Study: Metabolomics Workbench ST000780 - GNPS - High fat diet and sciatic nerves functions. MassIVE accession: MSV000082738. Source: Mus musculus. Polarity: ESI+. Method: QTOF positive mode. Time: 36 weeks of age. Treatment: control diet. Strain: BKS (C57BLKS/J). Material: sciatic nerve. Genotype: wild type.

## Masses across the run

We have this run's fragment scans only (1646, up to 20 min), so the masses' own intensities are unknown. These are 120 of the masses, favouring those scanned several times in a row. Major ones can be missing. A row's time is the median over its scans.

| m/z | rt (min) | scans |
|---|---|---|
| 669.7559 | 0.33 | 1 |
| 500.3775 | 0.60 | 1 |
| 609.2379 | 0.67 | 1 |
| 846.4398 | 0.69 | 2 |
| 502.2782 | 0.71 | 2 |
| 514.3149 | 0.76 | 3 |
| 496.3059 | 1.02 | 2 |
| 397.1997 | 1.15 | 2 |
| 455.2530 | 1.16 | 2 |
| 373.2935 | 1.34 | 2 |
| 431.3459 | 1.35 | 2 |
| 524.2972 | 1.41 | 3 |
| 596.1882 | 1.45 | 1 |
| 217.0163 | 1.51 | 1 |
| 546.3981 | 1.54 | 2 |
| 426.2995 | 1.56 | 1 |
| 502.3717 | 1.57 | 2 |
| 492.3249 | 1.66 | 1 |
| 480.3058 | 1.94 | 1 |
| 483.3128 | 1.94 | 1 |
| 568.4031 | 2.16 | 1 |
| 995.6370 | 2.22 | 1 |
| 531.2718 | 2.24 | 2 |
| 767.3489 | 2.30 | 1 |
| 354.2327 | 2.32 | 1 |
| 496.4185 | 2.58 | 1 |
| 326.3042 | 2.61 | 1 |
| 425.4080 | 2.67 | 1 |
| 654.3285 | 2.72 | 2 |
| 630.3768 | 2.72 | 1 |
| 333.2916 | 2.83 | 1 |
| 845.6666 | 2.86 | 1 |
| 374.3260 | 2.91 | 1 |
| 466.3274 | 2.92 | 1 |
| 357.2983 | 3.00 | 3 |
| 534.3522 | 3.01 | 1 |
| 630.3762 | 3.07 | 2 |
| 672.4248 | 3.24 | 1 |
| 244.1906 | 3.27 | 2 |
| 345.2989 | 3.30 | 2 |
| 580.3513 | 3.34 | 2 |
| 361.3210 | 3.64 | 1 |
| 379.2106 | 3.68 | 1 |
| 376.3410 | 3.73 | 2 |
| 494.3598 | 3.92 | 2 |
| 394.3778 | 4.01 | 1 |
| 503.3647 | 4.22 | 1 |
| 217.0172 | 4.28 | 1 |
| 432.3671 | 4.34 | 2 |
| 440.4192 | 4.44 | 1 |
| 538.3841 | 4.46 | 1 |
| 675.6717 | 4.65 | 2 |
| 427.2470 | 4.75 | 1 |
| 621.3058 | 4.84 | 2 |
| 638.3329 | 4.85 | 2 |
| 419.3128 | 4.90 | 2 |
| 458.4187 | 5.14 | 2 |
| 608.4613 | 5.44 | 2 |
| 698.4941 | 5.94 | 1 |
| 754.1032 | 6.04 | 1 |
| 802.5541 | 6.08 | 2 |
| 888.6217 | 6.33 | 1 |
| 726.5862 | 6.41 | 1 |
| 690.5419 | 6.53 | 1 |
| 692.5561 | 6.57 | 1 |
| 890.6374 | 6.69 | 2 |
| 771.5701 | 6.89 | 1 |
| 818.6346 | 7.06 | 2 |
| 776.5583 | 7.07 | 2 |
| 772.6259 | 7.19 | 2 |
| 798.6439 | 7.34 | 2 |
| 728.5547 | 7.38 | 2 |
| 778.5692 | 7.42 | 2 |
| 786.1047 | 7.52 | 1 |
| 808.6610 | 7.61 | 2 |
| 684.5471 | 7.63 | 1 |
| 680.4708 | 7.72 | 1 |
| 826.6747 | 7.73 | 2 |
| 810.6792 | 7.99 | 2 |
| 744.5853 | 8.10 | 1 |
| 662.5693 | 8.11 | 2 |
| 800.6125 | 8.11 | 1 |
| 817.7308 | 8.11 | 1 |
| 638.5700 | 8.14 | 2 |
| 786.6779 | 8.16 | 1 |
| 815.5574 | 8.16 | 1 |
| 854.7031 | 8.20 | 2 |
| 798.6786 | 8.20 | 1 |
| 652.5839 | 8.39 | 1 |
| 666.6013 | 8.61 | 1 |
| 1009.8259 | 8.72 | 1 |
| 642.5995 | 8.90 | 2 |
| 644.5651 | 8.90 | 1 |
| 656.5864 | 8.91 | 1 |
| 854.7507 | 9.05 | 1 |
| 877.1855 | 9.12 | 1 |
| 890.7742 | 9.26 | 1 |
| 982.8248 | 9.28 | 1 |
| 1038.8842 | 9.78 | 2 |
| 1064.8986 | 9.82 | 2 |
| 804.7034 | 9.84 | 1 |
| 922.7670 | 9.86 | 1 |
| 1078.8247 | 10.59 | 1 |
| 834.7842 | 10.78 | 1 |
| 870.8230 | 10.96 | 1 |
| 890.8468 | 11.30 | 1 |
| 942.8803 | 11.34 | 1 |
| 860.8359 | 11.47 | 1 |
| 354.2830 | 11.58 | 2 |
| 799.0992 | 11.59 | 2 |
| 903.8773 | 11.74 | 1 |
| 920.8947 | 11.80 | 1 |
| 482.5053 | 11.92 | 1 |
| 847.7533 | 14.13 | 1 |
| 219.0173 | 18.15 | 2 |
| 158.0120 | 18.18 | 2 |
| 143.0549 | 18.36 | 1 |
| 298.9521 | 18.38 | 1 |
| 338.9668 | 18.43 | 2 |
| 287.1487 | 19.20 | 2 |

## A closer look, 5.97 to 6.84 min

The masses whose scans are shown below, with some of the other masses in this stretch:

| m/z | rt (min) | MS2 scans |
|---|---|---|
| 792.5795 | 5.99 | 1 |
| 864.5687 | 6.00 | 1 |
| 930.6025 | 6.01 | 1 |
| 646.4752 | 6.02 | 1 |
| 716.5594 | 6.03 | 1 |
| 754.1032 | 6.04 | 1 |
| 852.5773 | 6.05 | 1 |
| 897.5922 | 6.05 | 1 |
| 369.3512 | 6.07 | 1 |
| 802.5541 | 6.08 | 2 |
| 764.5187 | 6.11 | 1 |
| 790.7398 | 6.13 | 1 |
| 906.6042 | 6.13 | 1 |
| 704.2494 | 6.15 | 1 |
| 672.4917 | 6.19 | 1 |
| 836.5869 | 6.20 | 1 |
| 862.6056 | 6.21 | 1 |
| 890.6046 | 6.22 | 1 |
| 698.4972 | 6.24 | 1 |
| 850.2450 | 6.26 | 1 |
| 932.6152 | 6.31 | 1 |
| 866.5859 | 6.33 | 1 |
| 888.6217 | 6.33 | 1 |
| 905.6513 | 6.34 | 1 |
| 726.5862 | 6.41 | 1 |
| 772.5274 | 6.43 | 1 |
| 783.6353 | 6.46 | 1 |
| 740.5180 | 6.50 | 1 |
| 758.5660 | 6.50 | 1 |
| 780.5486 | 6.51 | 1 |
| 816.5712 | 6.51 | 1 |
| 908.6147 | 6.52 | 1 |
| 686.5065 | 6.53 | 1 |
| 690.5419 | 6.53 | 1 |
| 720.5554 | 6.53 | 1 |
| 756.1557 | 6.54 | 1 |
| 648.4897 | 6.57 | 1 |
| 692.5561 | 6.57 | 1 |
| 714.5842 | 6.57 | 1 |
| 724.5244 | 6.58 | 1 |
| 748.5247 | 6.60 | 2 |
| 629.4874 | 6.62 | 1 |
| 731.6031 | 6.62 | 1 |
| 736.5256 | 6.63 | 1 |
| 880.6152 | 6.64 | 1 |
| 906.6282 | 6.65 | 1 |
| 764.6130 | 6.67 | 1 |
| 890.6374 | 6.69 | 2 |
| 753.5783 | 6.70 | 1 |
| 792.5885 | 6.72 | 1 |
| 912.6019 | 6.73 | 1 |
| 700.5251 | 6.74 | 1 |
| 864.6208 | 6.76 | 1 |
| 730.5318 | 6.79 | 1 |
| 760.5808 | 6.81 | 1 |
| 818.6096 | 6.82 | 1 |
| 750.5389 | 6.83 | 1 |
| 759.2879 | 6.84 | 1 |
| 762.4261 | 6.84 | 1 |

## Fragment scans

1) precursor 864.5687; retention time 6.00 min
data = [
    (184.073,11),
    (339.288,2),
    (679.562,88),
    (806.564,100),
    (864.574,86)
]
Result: phosphatidylserine; PS 42:6; C48H82NO10P; [M+H]+. Only the total of carbons and double bonds is known.
Peak formulas, by exact mass:
  m/z 806.564 C46H81NO8P+
  m/z 864.574 C48H83NO10P+ precursor

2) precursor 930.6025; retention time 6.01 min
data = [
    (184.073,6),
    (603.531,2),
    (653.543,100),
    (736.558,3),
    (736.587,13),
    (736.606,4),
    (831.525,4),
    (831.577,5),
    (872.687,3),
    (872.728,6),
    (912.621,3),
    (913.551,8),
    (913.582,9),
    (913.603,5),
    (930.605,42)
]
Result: Likely formula C49H85O13P ([M+NH4]+, ion C49H89NO13P+). Class: Glycerophospholipids.
Peak formulas, by exact mass:
  m/z 184.073 C5H15NO4P+
  m/z 913.582 C49H86O13P+
  m/z 930.605 C49H89NO13P+ precursor

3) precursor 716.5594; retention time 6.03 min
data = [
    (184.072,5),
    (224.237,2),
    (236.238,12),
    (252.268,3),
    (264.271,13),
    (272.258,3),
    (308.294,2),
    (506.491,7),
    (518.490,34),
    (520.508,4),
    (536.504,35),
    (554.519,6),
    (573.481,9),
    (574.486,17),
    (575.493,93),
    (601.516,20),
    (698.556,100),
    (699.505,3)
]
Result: [M+H]+ of HexCer 34:1;O3, C40H77NO9.
Peak formulas, by exact mass:
  m/z 236.238 C16H30N+
  m/z 506.491 C33H64NO2+
  m/z 518.490 C34H64NO2+
  m/z 520.508 C34H66NO2+
  m/z 536.504 C34H66NO3+
  m/z 575.493 C33H67O7+
  m/z 601.516 C39H69O4+
  m/z 698.556 C40H76NO8+

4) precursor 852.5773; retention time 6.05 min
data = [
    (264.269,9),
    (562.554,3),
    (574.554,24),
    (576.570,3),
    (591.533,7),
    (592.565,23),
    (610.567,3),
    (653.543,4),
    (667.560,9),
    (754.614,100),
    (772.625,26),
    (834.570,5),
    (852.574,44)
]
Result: Likely formula C44H85NO12S ([M+H]+, ion C44H86NO12S+).
Peak formulas, by exact mass:
  m/z 264.269 C18H34N+
  m/z 574.554 C38H72NO2+
  m/z 591.533 C38H71O4+
  m/z 592.565 C38H74NO3+
  m/z 754.614 C44H84NO8+
  m/z 772.625 C44H86NO9+
  m/z 834.570 C44H84NO11S+

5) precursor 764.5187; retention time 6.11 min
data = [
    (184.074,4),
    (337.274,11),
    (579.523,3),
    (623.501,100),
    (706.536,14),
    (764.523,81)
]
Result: Level 3: PE 38:6 | C43H74NO8P | [M+H]+.
Peak formulas, by exact mass:
  m/z 337.274 C21H37O3+
  m/z 764.523 C43H75NO8P+ precursor

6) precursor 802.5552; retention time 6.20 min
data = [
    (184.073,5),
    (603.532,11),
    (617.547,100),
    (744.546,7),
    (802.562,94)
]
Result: Fragments are those of a phosphatidylserine. Mass fits PS 37:2, C43H80NO10P, as [M+H]+.
Peak formulas, by exact mass:
  m/z 603.532 C39H71O4+
  m/z 617.547 C40H73O4+
  m/z 802.562 C43H81NO10P+ precursor

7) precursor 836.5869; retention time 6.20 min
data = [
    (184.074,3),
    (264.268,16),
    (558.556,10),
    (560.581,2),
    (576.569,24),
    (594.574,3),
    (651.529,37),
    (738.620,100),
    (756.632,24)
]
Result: The ion is C44H86NO11S+.
Peak formulas, by exact mass:
  m/z 264.268 C18H34N+
  m/z 576.569 C38H74NO2+
  m/z 738.620 C44H84NO7+
  m/z 756.632 C44H86NO8+

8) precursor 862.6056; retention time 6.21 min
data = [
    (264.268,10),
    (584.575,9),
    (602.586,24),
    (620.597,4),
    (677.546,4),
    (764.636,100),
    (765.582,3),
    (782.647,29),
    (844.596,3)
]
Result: [M+H]+ of SHexCer 40:2;O2, C46H87NO11S.
Peak formulas, by exact mass:
  m/z 264.268 C18H34N+
  m/z 584.575 C40H74NO+
  m/z 602.586 C40H76NO2+
  m/z 620.597 C40H78NO3+
  m/z 764.636 C46H86NO7+
  m/z 782.647 C46H88NO8+

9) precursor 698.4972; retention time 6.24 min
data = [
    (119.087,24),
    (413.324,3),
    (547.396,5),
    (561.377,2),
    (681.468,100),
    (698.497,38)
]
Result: Best ion formula, uncertain: C42H68NO7+.
Possible structures for C42H64O7 [M+NH4]+ (probability):
  CCCCCCCCCCCCCCCCCC(=O)OCC(O)C1OC(c2ccc(C)c(C)c2)OC2COC(c3ccc(C)c(C)c3)OC21 14%
  something else 86%
Peak formulas, by exact mass:
  m/z 547.396 C33H55O6+
  m/z 681.468 C42H65O7+
  m/z 698.497 C42H68NO7+ precursor

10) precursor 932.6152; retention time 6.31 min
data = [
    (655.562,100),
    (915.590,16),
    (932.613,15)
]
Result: Level 3: PI 40:4 | C49H87O13P | [M+NH4]+. Sum composition; the individual chains are not resolved.
Peak formulas, by exact mass:
  m/z 915.590 C49H88O13P+
  m/z 932.613 C49H91NO13P+ precursor

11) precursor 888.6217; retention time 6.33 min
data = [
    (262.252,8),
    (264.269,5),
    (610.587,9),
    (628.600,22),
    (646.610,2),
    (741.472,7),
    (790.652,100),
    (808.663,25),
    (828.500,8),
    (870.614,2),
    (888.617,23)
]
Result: Tentatively the lipid SHexCer 42:3;O2 (C48H89NO11S, [M+H]+).
Peak formulas, by exact mass:
  m/z 262.252 C18H32N+
  m/z 264.269 C18H34N+
  m/z 790.652 C48H88NO7+
  m/z 808.663 C48H90NO8+
  m/z 888.617 C48H90NO11S+ precursor

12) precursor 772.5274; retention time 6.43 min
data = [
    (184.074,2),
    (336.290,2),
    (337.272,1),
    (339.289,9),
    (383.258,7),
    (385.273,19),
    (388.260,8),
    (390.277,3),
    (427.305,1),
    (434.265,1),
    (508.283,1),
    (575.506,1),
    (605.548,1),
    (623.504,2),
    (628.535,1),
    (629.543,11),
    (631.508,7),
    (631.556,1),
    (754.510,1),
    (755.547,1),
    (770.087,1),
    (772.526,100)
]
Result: The ion is C45H75NO7P+. Class: Glycerophospholipids.
Peak formulas, by exact mass:
  m/z 184.074 C5H15NO4P+
  m/z 336.290 C21H38NO2+
  m/z 337.272 C21H37O3+
  m/z 339.289 C21H39O3+
  m/z 388.260 C20H39NO4P+
  m/z 434.265 C21H41NO6P+
  m/z 508.283 C27H43NO6P+
  m/z 575.506 C37H67O4+
  m/z 631.508 C43H67O3+
  m/z 772.526 C45H75NO7P+ precursor

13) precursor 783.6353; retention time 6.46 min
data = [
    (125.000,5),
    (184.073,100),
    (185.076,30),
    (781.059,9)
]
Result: [M+H]+ of SM 40:3;O2, C45H87N2O6P (rule-based lipid annotation).
Peak formulas, by exact mass:
  m/z 125.000 C2H6O4P+
  m/z 184.073 C5H15NO4P+

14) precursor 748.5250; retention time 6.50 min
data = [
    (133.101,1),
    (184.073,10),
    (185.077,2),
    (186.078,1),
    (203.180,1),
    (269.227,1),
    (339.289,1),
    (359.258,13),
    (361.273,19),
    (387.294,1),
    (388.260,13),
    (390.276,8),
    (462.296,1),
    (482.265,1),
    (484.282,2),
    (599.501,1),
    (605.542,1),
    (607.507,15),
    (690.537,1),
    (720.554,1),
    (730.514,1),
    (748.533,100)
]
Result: The ion is C43H75NO7P+.
Peak formulas, by exact mass:
  m/z 184.073 C5H15NO4P+
  m/z 203.180 C15H23+
  m/z 269.227 C20H29+
  m/z 339.289 C21H39O3+
  m/z 359.258 C23H35O3+
  m/z 361.273 C23H37O3+
  m/z 388.260 C20H39NO4P+
  m/z 390.276 C20H41NO4P+
  m/z 482.265 C25H41NO6P+
  m/z 484.282 C25H43NO6P+
  m/z 599.501 C39H67O4+
  m/z 730.514 C43H73NO6P+
  m/z 748.533 C43H75NO7P+ precursor

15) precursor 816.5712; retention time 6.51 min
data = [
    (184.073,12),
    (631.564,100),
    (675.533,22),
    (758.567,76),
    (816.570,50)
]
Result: phosphatidylserine; PS 38:2; C44H82NO10P; [M+H]+.
Peak formulas, by exact mass:
  m/z 631.564 C41H75O4+
  m/z 675.533 C38H76O7P+
  m/z 758.567 C42H81NO8P+
  m/z 816.570 C44H83NO10P+ precursor

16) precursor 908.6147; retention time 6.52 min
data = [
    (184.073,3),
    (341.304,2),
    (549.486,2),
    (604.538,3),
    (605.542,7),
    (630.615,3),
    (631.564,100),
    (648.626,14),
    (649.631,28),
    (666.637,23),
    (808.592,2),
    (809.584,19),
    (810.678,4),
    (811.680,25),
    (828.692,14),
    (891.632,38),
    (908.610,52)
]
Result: The ion is best explained as C47H91NO13P+.
Peak formulas, by exact mass:
  m/z 631.564 C41H75O4+
  m/z 648.626 C42H82NO3+
  m/z 649.631 C46H81O+
  m/z 666.637 C42H84NO4+

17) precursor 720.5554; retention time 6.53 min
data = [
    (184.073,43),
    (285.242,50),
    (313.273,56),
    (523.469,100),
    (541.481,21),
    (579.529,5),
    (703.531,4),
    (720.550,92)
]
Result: The fragments point to monogalactosyldiacylglycerol: MGDG 14:0_16:0, C39H74O10, [M+NH4]+.
Peak formulas, by exact mass:
  m/z 285.242 C17H33O3+
  m/z 313.273 C19H37O3+
  m/z 523.469 C33H63O4+
  m/z 541.481 C33H65O5+

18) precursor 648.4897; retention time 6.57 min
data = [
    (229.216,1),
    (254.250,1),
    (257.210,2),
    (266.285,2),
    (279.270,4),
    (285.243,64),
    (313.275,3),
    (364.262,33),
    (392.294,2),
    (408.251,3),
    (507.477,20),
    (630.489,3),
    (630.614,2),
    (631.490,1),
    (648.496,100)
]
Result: Likely formula C35H70NO7P ([M+H]+, ion C35H71NO7P+).
Peak formulas, by exact mass:
  m/z 279.270 C19H35O+
  m/z 285.243 C17H33O3+
  m/z 313.275 C19H37O3+
  m/z 364.262 C18H39NO4P+
  m/z 408.251 C19H39NO6P+
  m/z 507.477 C33H63O3+
  m/z 630.489 C35H69NO6P+
  m/z 648.496 C35H71NO7P+ precursor

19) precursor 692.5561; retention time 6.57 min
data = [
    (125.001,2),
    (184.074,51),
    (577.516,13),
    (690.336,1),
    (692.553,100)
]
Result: Lipid: PC O-30:0 (C38H78NO7P, [M+H]+).
Peak formulas, by exact mass:
  m/z 577.516 C37H69O4+
  m/z 692.553 C38H79NO7P+ precursor

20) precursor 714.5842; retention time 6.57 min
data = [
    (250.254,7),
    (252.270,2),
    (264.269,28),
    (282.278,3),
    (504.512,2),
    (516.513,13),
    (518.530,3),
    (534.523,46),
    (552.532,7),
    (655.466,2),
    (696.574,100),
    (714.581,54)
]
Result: C41H79NO8, [M+H]+: HexCer 18:1;O2/17:0 or an isomer (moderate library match). Double-bond positions are not determined.
Peak formulas, by exact mass:
  m/z 252.270 C17H34N+
  m/z 264.269 C18H34N+
  m/z 282.278 C18H36NO+
  m/z 504.512 C34H66NO+
  m/z 516.513 C35H66NO+
  m/z 518.530 C35H68NO+
  m/z 534.523 C35H68NO2+
  m/z 696.574 C41H78NO7+
  m/z 714.581 C41H80NO8+ precursor

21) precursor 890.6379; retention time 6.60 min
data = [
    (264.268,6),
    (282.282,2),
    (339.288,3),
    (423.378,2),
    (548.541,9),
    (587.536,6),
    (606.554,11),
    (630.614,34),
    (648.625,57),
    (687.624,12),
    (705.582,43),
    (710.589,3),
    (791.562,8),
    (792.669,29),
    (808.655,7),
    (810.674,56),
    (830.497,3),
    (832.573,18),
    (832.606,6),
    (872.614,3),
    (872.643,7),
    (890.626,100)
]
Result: Likely formula C48H91NO11S ([M+H]+, ion C48H92NO11S+). Class: Sphingolipids.
Peak formulas, by exact mass:
  m/z 264.268 C18H34N+
  m/z 339.288 C21H39O3+
  m/z 548.541 C36H70NO2+
  m/z 587.536 C39H71O3+
  m/z 687.624 C45H83O4+
  m/z 792.669 C48H90NO7+
  m/z 808.655 C44H90NO11+

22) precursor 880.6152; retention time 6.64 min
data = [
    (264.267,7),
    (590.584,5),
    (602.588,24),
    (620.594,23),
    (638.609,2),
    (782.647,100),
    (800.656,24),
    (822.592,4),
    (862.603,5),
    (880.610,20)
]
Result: Likely formula C46H89NO12S ([M+H]+, ion C46H90NO12S+). Class: Sphingolipids.
Peak formulas, by exact mass:
  m/z 264.267 C18H34N+
  m/z 590.584 C39H76NO2+
  m/z 602.588 C40H76NO2+
  m/z 782.647 C46H88NO8+
  m/z 800.656 C46H90NO9+
  m/z 862.603 C46H88NO11S+
  m/z 880.610 C46H90NO12S+ precursor

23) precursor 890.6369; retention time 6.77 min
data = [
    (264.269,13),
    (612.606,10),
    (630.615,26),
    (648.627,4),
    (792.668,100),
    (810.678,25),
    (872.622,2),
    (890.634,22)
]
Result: The ion is C48H92NO11S+. Class: Sphingolipids.
Peak formulas, by exact mass:
  m/z 264.269 C18H34N+
  m/z 612.606 C42H78NO+
  m/z 792.668 C48H90NO7+
  m/z 810.678 C48H92NO8+
  m/z 890.634 C48H92NO11S+ precursor

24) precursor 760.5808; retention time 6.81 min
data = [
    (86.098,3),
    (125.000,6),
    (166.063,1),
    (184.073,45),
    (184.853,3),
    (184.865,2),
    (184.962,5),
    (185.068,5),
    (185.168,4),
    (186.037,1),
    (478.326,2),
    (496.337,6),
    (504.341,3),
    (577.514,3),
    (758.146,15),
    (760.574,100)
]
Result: PC 34:1, C42H82NO8P, [M+H]+; phosphatidylcholine by its class-specific fragments. Only the total of carbons and double bonds is known.
Peak formulas, by exact mass:
  m/z 125.000 C2H6O4P+
  m/z 184.073 C5H15NO4P+
  m/z 496.337 C24H51NO7P+
  m/z 504.341 C26H51NO6P+

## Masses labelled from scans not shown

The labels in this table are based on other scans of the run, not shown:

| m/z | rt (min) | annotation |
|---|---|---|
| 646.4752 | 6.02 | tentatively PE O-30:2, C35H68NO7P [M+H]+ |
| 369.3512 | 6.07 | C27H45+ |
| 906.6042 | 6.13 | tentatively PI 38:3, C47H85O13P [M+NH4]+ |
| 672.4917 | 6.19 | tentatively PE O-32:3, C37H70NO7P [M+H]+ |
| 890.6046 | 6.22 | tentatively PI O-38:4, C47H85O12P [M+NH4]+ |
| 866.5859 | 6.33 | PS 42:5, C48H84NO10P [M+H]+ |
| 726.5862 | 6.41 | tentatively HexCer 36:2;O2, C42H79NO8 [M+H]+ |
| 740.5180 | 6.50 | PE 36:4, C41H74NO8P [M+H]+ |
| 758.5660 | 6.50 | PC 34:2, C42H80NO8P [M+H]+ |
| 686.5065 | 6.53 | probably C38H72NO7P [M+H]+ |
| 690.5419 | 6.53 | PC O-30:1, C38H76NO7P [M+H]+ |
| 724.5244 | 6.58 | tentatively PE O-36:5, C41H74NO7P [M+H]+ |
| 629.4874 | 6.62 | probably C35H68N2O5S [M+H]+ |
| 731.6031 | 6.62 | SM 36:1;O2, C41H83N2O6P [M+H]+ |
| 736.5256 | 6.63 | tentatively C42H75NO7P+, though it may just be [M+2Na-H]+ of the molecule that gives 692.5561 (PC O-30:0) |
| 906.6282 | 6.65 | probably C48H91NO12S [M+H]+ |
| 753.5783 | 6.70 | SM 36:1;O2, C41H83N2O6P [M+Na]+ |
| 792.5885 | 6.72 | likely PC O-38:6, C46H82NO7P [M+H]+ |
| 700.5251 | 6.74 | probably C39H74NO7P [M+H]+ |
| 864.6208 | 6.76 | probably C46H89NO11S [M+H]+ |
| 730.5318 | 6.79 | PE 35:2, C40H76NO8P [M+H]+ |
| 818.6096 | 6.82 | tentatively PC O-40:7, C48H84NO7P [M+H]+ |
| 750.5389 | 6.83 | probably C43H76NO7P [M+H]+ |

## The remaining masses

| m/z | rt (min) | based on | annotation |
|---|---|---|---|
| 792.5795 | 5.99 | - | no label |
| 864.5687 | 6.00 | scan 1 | PS 42:6, C48H82NO10P [M+H]+ |
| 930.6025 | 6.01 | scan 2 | probably C49H85O13P [M+NH4]+ |
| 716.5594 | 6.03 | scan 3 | HexCer 34:1;O3, C40H77NO9 [M+H]+ |
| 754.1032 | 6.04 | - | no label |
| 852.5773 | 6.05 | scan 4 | probably C44H85NO12S [M+H]+ |
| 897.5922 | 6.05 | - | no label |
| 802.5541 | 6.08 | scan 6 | PS 37:2, C43H80NO10P [M+H]+ |
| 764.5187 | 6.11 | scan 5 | PE 38:6, C43H74NO8P [M+H]+ |
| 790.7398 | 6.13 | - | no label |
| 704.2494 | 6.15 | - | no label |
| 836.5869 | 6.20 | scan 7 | C44H86NO11S+ |
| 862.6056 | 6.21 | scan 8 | SHexCer 40:2;O2, C46H87NO11S [M+H]+ |
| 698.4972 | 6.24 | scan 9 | tentatively C42H68NO7+ |
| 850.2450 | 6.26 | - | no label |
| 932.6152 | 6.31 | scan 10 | PI 40:4, C49H87O13P [M+NH4]+ |
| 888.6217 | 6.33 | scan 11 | tentatively SHexCer 42:3;O2, C48H89NO11S [M+H]+ |
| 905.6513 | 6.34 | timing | probably [M+NH4]+ of the molecule that gives 888.6217 (tentatively SHexCer 42:3;O2) |
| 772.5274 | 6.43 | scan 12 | C45H75NO7P+ |
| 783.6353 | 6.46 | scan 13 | SM 40:3;O2, C45H87N2O6P [M+H]+ |
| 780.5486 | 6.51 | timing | probably [M+Na]+ of the molecule that gives 758.5660 (PC 34:2) |
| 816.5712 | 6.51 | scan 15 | PS 38:2, C44H82NO10P [M+H]+ |
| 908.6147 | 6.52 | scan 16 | C47H91NO13P+ |
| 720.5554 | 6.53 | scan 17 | MGDG 14:0_16:0, C39H74O10 [M+NH4]+ |
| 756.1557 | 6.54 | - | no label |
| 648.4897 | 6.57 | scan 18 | probably C35H70NO7P [M+H]+ |
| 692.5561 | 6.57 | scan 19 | PC O-30:0, C38H78NO7P [M+H]+ |
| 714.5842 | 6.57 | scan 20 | tentatively HexCer 18:1;O2/17:0 or an isomer, C41H79NO8 [M+H]+ |
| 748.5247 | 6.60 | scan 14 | C43H75NO7P+ |
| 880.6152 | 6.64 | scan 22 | probably C46H89NO12S [M+H]+ |
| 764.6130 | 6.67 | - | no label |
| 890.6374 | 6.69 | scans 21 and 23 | probably C48H91NO11S [M+H]+ |
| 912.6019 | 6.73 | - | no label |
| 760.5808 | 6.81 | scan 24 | PC 34:1, C42H82NO8P [M+H]+ |
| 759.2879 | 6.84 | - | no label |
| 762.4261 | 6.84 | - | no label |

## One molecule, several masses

- At 6.33 min, 2 masses probably come from one molecule, tentatively SHexCer 42:3;O2 (C48H89NO11S): 888.6217 [M+H]+ and 905.6513 [M+NH4]+.
- At 6.50 min, 2 masses probably come from one molecule, PC 34:2 (C42H80NO8P): 758.5660 [M+H]+ and 780.5486 [M+Na]+.